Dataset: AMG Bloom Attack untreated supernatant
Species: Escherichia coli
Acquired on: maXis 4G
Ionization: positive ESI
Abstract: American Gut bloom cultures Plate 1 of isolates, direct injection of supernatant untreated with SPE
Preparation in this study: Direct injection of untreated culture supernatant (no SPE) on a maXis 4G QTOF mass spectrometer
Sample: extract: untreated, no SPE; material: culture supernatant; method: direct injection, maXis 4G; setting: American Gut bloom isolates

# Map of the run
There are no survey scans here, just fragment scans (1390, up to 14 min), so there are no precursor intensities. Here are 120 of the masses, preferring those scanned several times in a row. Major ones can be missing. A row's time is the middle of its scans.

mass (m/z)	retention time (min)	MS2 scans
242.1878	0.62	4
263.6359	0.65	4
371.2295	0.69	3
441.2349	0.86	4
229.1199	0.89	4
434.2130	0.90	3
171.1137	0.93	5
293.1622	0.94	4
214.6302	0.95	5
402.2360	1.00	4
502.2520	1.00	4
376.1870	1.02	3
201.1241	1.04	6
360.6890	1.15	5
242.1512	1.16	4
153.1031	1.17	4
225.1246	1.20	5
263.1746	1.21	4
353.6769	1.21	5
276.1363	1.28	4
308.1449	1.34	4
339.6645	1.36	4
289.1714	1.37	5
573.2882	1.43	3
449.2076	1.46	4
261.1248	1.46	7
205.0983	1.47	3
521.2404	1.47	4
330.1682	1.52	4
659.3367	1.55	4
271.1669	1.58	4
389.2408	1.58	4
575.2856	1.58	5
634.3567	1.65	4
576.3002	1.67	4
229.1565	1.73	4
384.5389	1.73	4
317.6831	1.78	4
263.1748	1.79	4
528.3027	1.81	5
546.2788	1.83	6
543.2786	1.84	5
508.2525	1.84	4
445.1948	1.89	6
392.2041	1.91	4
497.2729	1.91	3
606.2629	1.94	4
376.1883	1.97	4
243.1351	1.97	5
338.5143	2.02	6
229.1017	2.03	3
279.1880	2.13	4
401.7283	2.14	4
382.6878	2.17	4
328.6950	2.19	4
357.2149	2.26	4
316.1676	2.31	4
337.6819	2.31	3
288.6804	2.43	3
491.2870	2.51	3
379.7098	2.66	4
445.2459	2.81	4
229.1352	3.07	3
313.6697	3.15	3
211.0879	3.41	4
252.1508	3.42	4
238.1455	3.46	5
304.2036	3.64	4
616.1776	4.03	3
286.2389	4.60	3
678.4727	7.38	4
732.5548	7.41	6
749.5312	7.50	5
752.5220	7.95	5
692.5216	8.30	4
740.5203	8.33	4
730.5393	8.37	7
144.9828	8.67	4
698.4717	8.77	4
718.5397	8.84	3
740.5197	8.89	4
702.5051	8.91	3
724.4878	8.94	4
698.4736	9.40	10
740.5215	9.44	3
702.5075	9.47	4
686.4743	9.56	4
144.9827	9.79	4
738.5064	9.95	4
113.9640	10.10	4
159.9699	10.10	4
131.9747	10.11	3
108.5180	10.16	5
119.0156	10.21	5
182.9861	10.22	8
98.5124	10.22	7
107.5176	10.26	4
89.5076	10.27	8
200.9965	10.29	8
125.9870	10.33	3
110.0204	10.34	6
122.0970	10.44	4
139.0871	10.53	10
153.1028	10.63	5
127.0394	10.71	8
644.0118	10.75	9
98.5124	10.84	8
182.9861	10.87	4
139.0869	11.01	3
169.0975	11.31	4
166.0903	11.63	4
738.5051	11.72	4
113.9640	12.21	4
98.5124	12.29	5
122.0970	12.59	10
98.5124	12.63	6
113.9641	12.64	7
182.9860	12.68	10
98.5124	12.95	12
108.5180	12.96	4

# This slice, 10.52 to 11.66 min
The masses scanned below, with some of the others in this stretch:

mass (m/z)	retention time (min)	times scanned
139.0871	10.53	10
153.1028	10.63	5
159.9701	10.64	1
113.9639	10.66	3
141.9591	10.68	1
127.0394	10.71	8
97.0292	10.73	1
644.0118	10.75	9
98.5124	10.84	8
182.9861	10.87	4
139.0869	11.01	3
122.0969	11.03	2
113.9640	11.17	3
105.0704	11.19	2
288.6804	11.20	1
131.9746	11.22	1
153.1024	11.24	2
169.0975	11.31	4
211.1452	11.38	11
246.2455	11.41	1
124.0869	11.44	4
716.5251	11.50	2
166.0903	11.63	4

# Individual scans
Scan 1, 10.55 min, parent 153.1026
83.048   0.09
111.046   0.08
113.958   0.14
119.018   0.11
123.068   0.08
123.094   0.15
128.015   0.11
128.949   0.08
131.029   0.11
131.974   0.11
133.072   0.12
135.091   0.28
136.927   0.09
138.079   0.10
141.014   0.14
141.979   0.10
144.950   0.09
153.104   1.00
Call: Best ion formula, uncertain: C8H13N2O+.

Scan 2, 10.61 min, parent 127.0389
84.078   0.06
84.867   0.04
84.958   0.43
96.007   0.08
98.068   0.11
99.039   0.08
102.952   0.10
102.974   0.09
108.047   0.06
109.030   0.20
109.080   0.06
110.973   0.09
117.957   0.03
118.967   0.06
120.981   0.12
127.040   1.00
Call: Best ion formula, uncertain: C6H7O3+. This scan alone may not settle the call.

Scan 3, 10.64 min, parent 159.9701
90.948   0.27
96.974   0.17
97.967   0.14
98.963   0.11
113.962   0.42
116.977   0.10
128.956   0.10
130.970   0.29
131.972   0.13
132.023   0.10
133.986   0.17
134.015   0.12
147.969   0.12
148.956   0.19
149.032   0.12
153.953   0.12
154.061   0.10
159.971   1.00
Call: Best ion formula, uncertain: C4H2NO4S+. This spectrum alone may not be enough to confirm it.

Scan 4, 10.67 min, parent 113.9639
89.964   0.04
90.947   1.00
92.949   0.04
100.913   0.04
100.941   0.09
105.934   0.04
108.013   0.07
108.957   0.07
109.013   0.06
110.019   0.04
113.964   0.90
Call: Reads as inorganic or metal-containing ion.

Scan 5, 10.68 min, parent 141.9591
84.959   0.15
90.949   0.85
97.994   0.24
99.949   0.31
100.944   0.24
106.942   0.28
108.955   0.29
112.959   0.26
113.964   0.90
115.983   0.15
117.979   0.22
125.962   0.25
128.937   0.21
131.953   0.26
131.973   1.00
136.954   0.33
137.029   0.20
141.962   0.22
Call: Reads as inorganic or metal-containing ion.

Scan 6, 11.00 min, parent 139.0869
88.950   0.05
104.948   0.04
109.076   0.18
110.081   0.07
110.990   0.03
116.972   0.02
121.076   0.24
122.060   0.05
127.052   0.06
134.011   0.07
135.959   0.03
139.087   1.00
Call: C7H11N2O+; most likely C7H10N2O as [M+H]+. No structure assigned.
Fragment ions:
  109.076 = C6H9N2+
  121.076 = C7H9N2+
  122.060 = C7H8NO+
  139.087 = C7H11N2O+ precursor
Ranked candidates for C7H10N2O [M+H]+:
  (3-amino-5-methyl-4-pyridinyl)methanol, Cc1cncc(N)c1CO: 0.20
  3-(2-methyl-1H-imidazol-5-yl)prop-2-en-1-ol, Cc1ncc(C=CCO)[nH]1: 0.08
  O=CC1CN2CCCC2=N1: 0.07
  none of these: 0.65

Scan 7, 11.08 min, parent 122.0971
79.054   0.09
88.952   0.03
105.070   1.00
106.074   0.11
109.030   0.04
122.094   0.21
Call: Ion formula C8H12N+; adduct and structure open. Class: Benzene and substituted derivatives.
Fragment ions:
  79.054 = C6H7+
  105.070 = C8H9+

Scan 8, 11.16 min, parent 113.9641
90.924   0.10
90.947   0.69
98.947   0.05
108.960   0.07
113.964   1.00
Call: Probably not a sample metabolite as such: iron adduct ion, FeC2H4NO+.

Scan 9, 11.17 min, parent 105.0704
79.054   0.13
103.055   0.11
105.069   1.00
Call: Ion formula C8H9+; adduct and structure open.
Fragment ions:
  79.054 = C6H7+
  105.069 = C8H9+ precursor
Ranked candidates for C8H10O [M+H-H2O]+:
  1-Phenylethanol, CC(O)c1ccccc1: 0.26
  1-ethenylcyclohexa-2,4-dien-1-ol, C=CC1(O)C=CC=CC1: 0.04
  none of these: 0.70

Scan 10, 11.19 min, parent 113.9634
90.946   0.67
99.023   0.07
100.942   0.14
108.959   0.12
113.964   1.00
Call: Probably not a sample metabolite as such: iron adduct ion, FeC2H4NO+. This scan alone may not settle the call.

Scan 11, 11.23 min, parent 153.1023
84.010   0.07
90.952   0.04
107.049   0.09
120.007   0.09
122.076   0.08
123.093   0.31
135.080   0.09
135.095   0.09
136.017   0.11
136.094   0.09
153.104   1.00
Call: Neutral losses: CH2O to 123.093. Small ions: 123.093 C7H11N2+. No formula scored well. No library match.

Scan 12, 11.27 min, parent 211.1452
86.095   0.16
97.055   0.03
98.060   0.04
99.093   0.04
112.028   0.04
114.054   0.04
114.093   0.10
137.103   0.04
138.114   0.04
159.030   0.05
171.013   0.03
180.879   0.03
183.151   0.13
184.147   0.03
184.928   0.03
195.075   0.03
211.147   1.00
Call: Neutral losses: CO to 183.151. Small ions: 114.054 C5H8NO2+. No formula scored well. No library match.

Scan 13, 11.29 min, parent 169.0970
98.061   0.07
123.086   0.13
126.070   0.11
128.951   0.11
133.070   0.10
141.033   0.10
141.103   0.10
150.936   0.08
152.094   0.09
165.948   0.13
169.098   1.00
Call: Best ion formula, uncertain: C8H13N2O2+. This scan alone may not settle the call.

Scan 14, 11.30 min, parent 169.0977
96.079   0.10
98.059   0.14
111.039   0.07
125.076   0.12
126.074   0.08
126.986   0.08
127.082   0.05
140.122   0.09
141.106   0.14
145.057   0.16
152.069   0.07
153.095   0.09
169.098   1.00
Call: Best ion formula, uncertain: C8H13N2O2+. This scan alone may not settle the call.

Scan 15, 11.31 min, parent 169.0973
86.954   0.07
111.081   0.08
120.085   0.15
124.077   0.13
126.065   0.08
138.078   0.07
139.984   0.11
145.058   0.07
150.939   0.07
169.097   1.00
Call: Best ion formula, uncertain: C8H13N2O2+. This scan alone may not settle the call.

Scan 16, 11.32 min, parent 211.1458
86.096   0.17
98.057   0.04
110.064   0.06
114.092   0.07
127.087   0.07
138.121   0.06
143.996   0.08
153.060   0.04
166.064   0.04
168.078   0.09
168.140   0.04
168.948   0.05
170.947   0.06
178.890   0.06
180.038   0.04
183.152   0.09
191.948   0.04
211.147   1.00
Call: Neutral losses: HNCO to 168.140. Small ions: 127.087 C6H11N2O+, 114.092 C6H12NO+. No formula scored well. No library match.

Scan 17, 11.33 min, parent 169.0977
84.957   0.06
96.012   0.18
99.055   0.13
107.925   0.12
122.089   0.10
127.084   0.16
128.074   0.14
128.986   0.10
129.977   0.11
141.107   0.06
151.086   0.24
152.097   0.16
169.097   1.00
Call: Best ion formula, uncertain: C8H13N2O2+.

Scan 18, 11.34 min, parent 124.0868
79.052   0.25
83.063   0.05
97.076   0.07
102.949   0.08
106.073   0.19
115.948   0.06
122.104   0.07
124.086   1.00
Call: Ion formula C6H10N3+; adduct and structure open. This scan alone may not settle the call.

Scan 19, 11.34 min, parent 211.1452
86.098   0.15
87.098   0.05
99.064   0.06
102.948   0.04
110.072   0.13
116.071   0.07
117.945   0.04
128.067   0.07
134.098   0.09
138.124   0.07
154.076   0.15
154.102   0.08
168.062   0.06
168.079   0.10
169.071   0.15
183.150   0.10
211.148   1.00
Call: Neutral losses: CO to 183.150. Small ions: 116.071 C5H10NO2+. No formula scored well. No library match.

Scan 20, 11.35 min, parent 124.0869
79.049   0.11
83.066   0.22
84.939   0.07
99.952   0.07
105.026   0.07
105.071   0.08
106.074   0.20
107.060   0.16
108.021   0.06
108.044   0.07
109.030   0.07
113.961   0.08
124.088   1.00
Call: Best ion formula, uncertain: C6H10N3+. This scan alone may not settle the call.

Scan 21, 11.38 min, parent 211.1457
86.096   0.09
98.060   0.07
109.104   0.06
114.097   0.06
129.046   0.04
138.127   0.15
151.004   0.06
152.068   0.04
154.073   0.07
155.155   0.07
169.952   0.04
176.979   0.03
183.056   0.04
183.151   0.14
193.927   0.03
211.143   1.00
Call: [M+H]+ of C11H18N2O2; a weak lead is Cyclo(proline-leucine), CC(C)CC1NC(=O)C2CCCN2C1=O or something close to it.

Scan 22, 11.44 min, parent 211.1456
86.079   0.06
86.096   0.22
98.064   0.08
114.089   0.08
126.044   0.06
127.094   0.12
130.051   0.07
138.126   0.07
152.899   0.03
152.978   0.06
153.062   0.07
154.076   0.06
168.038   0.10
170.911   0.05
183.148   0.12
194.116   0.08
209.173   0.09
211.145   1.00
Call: [M+H]+ of C11H18N2O2; a weak lead is Cyclo(proline-leucine), CC(C)CC1NC(=O)C2CCCN2C1=O or something close to it.

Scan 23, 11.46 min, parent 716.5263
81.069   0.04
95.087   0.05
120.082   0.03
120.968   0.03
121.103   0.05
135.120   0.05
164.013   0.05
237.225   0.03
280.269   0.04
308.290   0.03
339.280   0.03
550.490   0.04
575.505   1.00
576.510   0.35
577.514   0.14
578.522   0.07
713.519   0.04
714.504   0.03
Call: Level 3: PE 34:2 | C39H74NO8P | [M+H]+.
Fragment ions:
  575.505 = C37H67O4+

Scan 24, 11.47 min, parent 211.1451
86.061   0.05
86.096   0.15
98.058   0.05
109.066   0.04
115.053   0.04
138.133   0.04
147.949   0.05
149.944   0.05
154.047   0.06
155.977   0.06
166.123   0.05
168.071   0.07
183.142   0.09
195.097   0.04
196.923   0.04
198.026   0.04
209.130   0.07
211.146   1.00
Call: C11H19N2O2+; most likely C11H18N2O2 as [M+H]+. No structure assigned.

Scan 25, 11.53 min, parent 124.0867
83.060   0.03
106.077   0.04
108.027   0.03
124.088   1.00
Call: Ion formula C6H10N3+; adduct and structure open. This scan alone may not settle the call.

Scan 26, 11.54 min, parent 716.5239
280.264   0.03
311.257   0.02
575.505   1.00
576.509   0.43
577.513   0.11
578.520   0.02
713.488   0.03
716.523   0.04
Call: Level 3: PE 34:2 | C39H74NO8P | [M+H]+. Only the total of carbons and double bonds is known.
Fragment ions:
  575.505 = C37H67O4+
  716.523 = C39H75NO8P+ precursor

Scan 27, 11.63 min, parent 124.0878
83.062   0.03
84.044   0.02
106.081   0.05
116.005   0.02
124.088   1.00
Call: Best ion formula, uncertain: C6H10N3+. This scan alone may not settle the call.

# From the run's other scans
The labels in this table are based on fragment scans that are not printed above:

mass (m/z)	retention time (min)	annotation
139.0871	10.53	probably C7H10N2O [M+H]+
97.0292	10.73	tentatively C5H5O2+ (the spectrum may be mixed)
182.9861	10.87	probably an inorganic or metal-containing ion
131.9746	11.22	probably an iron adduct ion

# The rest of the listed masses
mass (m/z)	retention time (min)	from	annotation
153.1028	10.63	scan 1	tentatively C8H13N2O+
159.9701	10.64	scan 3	tentatively C4H2NO4S+
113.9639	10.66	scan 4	probably an inorganic or metal-containing ion
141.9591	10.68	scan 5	probably an inorganic or metal-containing ion
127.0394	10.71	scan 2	tentatively C6H7O3+
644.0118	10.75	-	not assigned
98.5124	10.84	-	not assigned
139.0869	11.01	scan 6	probably C7H10N2O [M+H]+
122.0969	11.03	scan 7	C8H12N+
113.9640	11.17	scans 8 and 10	probably an iron adduct ion
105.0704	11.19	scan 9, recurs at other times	C8H9+ (perhaps background, or a peak's tail)
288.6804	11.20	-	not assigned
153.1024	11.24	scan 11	not assigned
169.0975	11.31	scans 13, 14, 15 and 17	tentatively C8H13N2O2+
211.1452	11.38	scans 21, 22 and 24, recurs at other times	tentatively Cyclo(proline-leucine) or an isomer, C11H18N2O2 [M+H]+ (perhaps background, or a peak's tail)
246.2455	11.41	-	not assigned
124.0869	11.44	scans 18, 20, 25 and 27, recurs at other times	probably C6H10N3+ (perhaps background, or a peak's tail)
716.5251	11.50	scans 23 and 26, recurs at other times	PE 34:2, C39H74NO8P [M+H]+ (perhaps background, or a peak's tail)
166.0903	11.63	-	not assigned